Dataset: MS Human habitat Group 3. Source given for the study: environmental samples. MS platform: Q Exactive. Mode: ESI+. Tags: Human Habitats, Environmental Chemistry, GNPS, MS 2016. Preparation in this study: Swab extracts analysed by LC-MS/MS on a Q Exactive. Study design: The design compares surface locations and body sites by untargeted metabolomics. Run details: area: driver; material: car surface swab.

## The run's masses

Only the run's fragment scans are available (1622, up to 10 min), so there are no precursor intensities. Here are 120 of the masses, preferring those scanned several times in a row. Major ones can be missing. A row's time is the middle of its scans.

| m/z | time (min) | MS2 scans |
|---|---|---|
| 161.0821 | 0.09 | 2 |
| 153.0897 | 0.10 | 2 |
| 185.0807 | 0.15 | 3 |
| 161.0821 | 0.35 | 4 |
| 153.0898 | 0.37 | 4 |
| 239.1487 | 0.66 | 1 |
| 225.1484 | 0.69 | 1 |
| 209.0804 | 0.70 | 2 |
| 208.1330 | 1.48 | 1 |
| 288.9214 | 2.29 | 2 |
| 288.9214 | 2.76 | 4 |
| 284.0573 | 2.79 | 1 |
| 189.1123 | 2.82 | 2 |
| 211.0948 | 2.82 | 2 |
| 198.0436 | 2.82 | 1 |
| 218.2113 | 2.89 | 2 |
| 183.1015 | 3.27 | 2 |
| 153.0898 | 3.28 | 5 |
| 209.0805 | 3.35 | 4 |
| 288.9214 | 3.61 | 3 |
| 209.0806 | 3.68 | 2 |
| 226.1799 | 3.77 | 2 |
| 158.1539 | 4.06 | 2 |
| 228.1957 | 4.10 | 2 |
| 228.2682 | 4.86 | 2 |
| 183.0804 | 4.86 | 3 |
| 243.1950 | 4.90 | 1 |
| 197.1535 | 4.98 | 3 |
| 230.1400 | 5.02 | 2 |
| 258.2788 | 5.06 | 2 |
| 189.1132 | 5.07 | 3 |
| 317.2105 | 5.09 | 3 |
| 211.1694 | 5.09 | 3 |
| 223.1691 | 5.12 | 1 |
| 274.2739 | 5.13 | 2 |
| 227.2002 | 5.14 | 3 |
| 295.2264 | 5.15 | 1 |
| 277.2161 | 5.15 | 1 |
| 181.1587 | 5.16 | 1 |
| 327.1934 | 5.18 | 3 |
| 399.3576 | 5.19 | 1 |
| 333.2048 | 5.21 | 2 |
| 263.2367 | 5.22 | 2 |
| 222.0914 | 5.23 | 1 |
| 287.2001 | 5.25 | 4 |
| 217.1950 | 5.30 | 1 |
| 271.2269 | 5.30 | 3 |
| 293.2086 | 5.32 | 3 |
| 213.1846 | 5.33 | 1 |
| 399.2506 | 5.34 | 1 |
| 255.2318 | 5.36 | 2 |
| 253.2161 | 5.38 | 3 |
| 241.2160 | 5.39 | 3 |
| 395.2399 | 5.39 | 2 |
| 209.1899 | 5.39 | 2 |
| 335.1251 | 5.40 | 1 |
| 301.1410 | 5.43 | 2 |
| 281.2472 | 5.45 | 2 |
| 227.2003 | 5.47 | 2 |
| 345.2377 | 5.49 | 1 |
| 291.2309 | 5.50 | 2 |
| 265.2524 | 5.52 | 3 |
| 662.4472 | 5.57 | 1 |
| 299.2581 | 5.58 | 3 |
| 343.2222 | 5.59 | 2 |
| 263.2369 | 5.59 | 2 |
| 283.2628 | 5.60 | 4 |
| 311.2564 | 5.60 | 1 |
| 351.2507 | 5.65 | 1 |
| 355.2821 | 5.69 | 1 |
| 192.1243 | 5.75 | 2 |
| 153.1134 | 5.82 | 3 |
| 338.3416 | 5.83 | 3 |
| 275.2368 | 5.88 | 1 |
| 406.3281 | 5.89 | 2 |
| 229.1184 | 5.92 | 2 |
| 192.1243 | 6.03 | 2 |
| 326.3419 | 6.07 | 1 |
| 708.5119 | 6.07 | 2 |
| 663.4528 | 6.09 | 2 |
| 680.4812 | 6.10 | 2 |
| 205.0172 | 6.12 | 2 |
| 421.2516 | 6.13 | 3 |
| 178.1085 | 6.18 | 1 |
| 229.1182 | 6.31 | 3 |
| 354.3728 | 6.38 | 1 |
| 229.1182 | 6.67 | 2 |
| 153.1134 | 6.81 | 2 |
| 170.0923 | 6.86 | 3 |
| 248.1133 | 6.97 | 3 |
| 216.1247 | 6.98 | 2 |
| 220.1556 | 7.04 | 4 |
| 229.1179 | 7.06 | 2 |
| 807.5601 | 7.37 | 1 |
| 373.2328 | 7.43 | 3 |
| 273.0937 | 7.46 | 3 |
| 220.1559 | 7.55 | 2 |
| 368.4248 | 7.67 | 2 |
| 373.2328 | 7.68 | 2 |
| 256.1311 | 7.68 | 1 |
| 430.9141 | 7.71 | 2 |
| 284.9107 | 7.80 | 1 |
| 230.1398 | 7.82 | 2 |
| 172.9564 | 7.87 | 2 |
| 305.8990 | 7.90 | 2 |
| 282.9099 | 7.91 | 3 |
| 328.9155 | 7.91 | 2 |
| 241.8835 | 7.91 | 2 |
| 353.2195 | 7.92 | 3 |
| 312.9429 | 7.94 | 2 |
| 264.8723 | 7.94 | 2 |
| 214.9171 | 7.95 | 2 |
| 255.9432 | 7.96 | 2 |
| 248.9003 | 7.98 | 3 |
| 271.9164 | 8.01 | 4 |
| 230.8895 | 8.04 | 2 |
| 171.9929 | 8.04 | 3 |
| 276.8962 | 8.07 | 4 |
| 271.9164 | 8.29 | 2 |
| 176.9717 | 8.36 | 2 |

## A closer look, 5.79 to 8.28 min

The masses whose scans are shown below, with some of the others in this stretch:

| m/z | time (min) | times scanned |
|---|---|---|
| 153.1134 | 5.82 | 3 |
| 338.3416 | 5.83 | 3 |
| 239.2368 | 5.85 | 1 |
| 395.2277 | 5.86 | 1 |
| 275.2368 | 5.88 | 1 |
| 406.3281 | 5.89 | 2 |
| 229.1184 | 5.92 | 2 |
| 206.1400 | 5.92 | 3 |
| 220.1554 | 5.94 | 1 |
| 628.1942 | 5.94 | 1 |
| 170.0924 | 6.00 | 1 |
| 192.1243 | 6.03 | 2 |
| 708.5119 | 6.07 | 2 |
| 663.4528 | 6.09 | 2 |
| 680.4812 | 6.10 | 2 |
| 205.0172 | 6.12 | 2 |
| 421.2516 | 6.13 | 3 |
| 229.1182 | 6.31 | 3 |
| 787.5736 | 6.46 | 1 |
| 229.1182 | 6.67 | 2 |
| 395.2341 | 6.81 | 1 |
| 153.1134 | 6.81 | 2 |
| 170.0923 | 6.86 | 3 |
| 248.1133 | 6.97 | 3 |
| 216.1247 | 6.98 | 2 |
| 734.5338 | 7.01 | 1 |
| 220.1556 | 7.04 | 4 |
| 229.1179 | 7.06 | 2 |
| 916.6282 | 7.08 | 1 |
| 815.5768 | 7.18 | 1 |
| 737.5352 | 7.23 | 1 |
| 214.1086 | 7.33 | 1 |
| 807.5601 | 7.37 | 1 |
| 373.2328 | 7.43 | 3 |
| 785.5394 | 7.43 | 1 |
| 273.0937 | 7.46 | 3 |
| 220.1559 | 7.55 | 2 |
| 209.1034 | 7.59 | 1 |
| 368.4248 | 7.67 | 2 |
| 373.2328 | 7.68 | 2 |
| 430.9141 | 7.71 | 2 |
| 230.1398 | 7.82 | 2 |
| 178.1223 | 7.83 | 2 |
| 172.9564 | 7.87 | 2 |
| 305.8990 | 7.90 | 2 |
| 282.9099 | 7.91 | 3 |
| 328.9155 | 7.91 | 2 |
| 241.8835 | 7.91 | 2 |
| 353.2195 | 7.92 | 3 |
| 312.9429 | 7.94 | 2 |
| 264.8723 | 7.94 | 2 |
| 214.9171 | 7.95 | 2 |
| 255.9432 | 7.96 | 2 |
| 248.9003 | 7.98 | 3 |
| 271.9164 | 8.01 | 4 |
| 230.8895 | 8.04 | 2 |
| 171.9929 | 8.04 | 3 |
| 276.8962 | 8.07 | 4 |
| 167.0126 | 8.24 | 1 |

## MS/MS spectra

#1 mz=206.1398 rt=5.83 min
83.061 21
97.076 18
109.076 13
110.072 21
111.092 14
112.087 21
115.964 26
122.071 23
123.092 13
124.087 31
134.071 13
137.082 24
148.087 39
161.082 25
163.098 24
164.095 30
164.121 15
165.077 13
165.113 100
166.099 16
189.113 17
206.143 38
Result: The ion is C10H16N5+. Another ion of the same compound would help confirm this.
Assigned peaks:
206.143 = C10H16N5+ precursor
165.113 = C8H13N4+ loss of C2H3N
163.098 = C8H11N4+ loss of C2H5N
161.082 = C8H9N4+ loss of C2H7N
148.087 = C8H10N3+ loss of C2H6N2
137.082 = C6H9N4+ loss of C4H7N
134.071 = C7H8N3+ loss of C3H8N2
124.087 = C6H10N3+ loss of C4H6N2
123.092 = C7H11N2+ loss of C3H5N3
122.071 = C6H8N3+ loss of C4H8N2
112.087 = C5H10N3+ loss of C5H6N2
111.092 = C6H11N2+ loss of C4H5N3
110.072 = C5H8N3+ loss of C5H8N2
109.076 = C6H9N2+ loss of C4H7N3
97.076 = C5H9N2+
83.061 = C4H7N2+

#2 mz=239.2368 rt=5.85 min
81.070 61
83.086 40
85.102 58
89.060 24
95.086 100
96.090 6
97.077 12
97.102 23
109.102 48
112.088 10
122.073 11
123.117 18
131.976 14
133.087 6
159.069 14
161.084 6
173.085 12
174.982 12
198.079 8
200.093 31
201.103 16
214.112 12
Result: The ion is C16H31O+. Class: Fatty Acyls.
Assigned peaks:
123.117 = C9H15+
109.102 = C8H13+
97.102 = C7H13+
95.086 = C7H11+
85.102 = C6H13+
83.086 = C6H11+
81.070 = C6H9+

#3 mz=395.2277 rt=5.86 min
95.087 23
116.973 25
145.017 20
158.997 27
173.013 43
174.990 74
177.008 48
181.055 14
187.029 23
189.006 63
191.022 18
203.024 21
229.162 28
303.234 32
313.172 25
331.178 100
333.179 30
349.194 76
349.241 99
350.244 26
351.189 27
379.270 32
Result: No confident formula. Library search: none.

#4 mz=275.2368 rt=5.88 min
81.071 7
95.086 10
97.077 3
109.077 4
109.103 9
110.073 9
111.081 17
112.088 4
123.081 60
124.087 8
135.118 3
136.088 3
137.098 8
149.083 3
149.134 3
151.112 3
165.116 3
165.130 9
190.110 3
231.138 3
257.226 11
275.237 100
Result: Ranked ion formulas (unconfirmed): C19H31O+ 0.93. Assuming C19H31O+: assigned ions: 151.112 C10H15O+, 149.134 C11H17+, 135.118 C10H15+, 123.081 C8H11O+, 111.081 C7H11O+, 95.086 C7H11+. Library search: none.

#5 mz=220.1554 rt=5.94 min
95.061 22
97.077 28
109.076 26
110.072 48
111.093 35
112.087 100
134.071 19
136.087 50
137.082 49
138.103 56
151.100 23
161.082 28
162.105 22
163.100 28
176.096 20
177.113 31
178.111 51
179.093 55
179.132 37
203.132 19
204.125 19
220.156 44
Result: Best ion formula, uncertain: C11H18N5+.

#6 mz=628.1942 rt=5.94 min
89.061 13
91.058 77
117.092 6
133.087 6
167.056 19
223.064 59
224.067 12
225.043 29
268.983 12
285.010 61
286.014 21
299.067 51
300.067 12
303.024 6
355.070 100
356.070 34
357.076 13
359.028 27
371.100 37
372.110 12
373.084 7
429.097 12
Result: Likely siloxane background ion.

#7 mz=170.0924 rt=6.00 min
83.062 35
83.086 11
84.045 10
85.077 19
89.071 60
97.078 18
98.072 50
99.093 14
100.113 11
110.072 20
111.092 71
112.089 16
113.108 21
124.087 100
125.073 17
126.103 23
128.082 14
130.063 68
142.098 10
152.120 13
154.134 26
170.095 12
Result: C7H12N3O2+; most likely C7H11N3O2 as [M+H]+. No structure assigned.
Assigned peaks:
142.098 = C6H12N3O+ loss of CO
128.082 = C5H10N3O+ loss of C2H2O
126.103 = C6H12N3+ loss of CO2
124.087 = C6H10N3+ loss of CH2O2
111.092 = C6H11N2+ loss of CHNO2
110.072 = C5H8N3+ loss of C2H4O2
98.072 = C4H8N3+ loss of C3H4O2
89.071 = C3H9N2O+ loss of C4H3NO
85.077 = C4H9N2+ loss of C3H3NO2
84.045 = C4H6NO+ loss of C3H6N2O
83.086 = C6H11+ loss of CHN3O2

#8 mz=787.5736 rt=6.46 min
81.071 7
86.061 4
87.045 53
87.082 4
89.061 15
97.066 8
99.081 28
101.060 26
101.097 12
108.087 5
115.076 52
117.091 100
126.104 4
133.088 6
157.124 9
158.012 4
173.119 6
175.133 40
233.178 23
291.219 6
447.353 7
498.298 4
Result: Low-mass fragments fit 173.119 C9H17O3+, 101.097 C6H13O+, 101.060 C5H9O2+, 99.081 C6H11O+, 87.045 C4H7O2+. No confident formula. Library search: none.

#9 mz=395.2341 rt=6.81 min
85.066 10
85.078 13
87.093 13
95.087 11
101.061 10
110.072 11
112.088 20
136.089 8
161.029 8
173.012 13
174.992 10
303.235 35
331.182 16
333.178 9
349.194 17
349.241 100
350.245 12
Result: Losses from the precursor: C2H6O to 349.194. Low-mass fragments fit 101.061 C5H9O2+. No confident formula. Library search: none.

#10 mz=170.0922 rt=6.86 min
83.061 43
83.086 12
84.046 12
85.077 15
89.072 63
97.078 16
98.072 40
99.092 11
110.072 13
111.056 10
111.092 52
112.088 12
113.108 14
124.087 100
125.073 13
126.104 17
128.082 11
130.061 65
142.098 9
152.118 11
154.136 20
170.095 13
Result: C7H12N3O2+; most likely C7H11N3O2 as [M+H]+. No structure assigned.
Assigned peaks:
142.098 = C6H12N3O+ loss of CO
130.061 = C4H8N3O2+ loss of C3H4
128.082 = C5H10N3O+ loss of C2H2O
124.087 = C6H10N3+ loss of CH2O2
111.092 = C6H11N2+ loss of CHNO2
111.056 = C5H7N2O+ loss of C2H5NO
110.072 = C5H8N3+ loss of C2H4O2
99.092 = C5H11N2+ loss of C2HNO2
98.072 = C4H8N3+ loss of C3H4O2
89.072 = C3H9N2O+ loss of C4H3NO
85.077 = C4H9N2+ loss of C3H3NO2
83.086 = C6H11+ loss of CHN3O2
83.061 = C4H7N2+ loss of C3H5NO2

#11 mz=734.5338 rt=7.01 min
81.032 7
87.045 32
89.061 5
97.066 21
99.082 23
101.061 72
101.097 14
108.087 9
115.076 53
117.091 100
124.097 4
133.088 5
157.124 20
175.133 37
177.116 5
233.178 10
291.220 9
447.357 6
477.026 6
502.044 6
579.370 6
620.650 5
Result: Low-mass fragments fit 115.076 C6H11O2+, 101.097 C6H13O+, 87.045 C4H7O2+. No confident formula. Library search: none.

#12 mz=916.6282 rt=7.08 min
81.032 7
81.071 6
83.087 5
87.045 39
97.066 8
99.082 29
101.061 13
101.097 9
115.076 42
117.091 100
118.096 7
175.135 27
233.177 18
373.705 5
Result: Low-mass fragments fit 101.097 C6H13O+, 101.061 C5H9O2+, 87.045 C4H7O2+, 83.087 C6H11+, 81.071 C6H9+. No confident formula. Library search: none.

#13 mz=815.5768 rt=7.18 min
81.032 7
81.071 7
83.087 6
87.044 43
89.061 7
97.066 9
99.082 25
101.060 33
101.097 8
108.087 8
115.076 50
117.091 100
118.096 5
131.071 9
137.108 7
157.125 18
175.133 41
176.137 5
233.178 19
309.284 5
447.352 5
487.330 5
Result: Low-mass fragments fit 137.108 C8H13N2+, 131.071 C6H11O3+, 117.091 C6H13O2+, 115.076 C6H11O2+, 101.097 C6H13O+, 101.060 C5H9O2+, 89.061 C4H9O2+, 87.044 C4H7O2+, 81.071 C6H9+. No confident formula. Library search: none.

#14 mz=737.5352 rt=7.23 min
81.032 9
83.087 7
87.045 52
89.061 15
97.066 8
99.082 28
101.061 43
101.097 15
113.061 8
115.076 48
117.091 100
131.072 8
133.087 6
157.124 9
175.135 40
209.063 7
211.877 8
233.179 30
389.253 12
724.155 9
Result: Low-mass fragments fit 157.124 C9H17O2+, 133.087 C6H13O3+, 117.091 C6H13O2+, 101.097 C6H13O+, 97.066 C6H9O+, 89.061 C4H9O2+, 87.045 C4H7O2+. No confident formula. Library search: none.

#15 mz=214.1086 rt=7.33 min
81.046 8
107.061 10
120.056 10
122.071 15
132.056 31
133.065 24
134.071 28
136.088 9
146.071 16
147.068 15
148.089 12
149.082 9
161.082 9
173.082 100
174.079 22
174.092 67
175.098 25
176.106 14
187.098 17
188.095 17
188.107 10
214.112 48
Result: The ion is C11H12N5+.
Assigned peaks:
214.112 = C11H12N5+ precursor
188.107 = C10H12N4+•
187.098 = C10H11N4+ loss of HCN
174.079 = C8H8N5+ loss of C3H4
173.082 = C9H9N4+ loss of C2H3N
161.082 = C8H9N4+ loss of C3H3N
149.082 = C7H9N4+ loss of C4H3N
147.068 = C7H7N4+ loss of C4H5N
146.071 = C8H8N3+ loss of C3H4N2
136.088 = C7H10N3+ loss of C4H2N2
134.071 = C7H8N3+ loss of C4H4N2
133.065 = C7H7N3+•
132.056 = C7H6N3+ loss of C4H6N2
122.071 = C6H8N3+ loss of C5H4N2
120.056 = C6H6N3+ loss of C5H6N2
107.061 = C6H7N2+
81.046 = C4H5N2+

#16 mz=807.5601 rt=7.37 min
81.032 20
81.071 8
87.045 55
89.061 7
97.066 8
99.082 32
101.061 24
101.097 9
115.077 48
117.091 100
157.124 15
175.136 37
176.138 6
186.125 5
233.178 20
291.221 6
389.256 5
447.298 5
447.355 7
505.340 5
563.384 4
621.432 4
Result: Low-mass fragments fit 117.091 C6H13O2+, 87.045 C4H7O2+. No confident formula. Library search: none.

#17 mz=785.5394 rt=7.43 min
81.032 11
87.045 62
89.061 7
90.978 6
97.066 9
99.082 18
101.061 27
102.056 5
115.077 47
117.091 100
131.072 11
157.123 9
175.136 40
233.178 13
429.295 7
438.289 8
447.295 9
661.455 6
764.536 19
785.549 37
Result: Low-mass fragments fit 157.123 C9H17O2+, 87.045 C4H7O2+. No confident formula. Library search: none.

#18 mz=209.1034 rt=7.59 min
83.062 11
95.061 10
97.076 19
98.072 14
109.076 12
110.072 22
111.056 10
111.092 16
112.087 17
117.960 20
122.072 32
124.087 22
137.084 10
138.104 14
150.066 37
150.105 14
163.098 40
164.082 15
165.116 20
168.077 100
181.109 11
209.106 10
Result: Best ion formula, uncertain: C9H13N4O2+. This scan alone may not settle the call.
Assigned peaks:
209.106 = C9H13N4O2+ precursor
181.109 = C8H13N4O+ loss of CO
168.077 = C7H10N3O2+ loss of C2H3N
164.082 = C8H10N3O+ loss of CH3NO
163.098 = C8H11N4+ loss of CH2O2
150.066 = C7H8N3O+ loss of C2H5NO
137.084 = C8H11NO+•
124.087 = C6H10N3+ loss of C3H3NO2
122.072 = C6H8N3+ loss of C3H5NO2
112.087 = C5H10N3+ loss of C4H3NO2
111.092 = C6H11N2+ loss of C3H2N2O2
111.056 = C5H7N2O+ loss of C4H6N2O
110.072 = C5H8N3+ loss of C4H5NO2
109.076 = C6H9N2+
98.072 = C4H8N3+
97.076 = C5H9N2+
95.061 = C5H7N2+

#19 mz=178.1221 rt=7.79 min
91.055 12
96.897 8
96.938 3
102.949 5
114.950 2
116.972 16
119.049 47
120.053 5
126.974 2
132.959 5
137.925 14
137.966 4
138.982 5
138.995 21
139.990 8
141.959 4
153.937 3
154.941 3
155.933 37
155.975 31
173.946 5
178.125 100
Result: Losses from the precursor: C3H9N to 119.049. Low-mass fragments fit 91.055 C7H7+. No confident formula. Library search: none.

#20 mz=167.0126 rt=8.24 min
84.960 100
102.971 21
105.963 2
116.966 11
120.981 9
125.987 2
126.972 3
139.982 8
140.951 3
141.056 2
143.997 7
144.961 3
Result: Likely inorganic or metal-containing ion.

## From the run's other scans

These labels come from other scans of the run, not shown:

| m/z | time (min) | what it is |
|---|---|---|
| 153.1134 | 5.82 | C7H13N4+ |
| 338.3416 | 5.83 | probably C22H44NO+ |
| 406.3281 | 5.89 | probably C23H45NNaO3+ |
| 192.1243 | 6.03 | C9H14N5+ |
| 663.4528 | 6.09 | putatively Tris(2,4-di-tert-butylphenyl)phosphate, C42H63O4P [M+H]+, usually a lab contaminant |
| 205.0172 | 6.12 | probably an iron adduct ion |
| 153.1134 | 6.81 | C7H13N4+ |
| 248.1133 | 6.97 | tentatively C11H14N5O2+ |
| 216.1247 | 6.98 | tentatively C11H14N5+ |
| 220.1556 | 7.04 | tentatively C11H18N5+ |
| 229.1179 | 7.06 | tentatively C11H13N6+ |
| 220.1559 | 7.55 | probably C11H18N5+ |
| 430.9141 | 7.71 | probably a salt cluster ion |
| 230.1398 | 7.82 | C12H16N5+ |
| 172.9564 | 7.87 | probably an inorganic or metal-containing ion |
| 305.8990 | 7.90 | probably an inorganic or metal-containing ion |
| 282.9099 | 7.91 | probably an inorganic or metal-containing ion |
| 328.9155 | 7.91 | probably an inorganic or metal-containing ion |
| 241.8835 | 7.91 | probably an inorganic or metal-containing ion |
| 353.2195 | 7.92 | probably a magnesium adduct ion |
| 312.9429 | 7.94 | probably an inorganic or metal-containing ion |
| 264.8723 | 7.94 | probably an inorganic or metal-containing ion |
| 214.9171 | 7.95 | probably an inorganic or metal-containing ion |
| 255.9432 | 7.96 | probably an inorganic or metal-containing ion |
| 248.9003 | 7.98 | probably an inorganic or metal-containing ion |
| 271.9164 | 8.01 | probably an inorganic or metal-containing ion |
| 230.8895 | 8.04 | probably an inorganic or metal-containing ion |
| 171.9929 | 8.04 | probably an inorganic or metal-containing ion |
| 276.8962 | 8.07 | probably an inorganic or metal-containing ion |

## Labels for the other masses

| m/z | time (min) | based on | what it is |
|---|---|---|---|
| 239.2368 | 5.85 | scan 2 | C16H31O+ |
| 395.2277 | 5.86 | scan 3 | unassigned |
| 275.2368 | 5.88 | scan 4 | unassigned |
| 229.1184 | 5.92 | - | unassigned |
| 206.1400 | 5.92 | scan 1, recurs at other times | probably C10H16N5+ (perhaps background, or a peak's tail) |
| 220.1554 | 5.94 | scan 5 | tentatively C11H18N5+ |
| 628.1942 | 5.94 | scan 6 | probably a siloxane background ion |
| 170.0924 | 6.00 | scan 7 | probably C7H11N3O2 [M+H]+ |
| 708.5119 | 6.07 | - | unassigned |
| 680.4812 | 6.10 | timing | probably [M+NH4]+ of the molecule that gives 663.4528 (putatively Tris(2,4-di-tert-butylphenyl)phosphate), usually a lab contaminant |
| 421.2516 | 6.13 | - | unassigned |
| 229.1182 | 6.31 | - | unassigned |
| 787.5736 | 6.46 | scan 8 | unassigned |
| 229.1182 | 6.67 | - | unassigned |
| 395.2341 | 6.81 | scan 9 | unassigned |
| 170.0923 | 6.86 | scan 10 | probably C7H11N3O2 [M+H]+ |
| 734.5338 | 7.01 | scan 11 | unassigned |
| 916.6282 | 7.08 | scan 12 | unassigned |
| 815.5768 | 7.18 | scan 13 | unassigned |
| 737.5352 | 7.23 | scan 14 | unassigned |
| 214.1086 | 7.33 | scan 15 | C11H12N5+ |
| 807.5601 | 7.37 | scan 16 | unassigned |
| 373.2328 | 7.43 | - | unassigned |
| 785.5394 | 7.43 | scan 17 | unassigned |
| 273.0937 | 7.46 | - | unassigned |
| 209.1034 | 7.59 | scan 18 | tentatively C9H13N4O2+ |
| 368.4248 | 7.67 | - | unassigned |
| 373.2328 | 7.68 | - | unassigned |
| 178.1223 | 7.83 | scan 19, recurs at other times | unassigned (perhaps background, or a peak's tail) |
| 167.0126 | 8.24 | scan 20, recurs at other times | probably an inorganic or metal-containing ion (perhaps background, or a peak's tail) |

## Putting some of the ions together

- At 6.09 min, 2 masses probably come from one molecule, putatively Tris(2,4-di-tert-butylphenyl)phosphate (C42H63O4P), usually a lab contaminant: 663.4528 [M+H]+ and 680.4812 [M+NH4]+.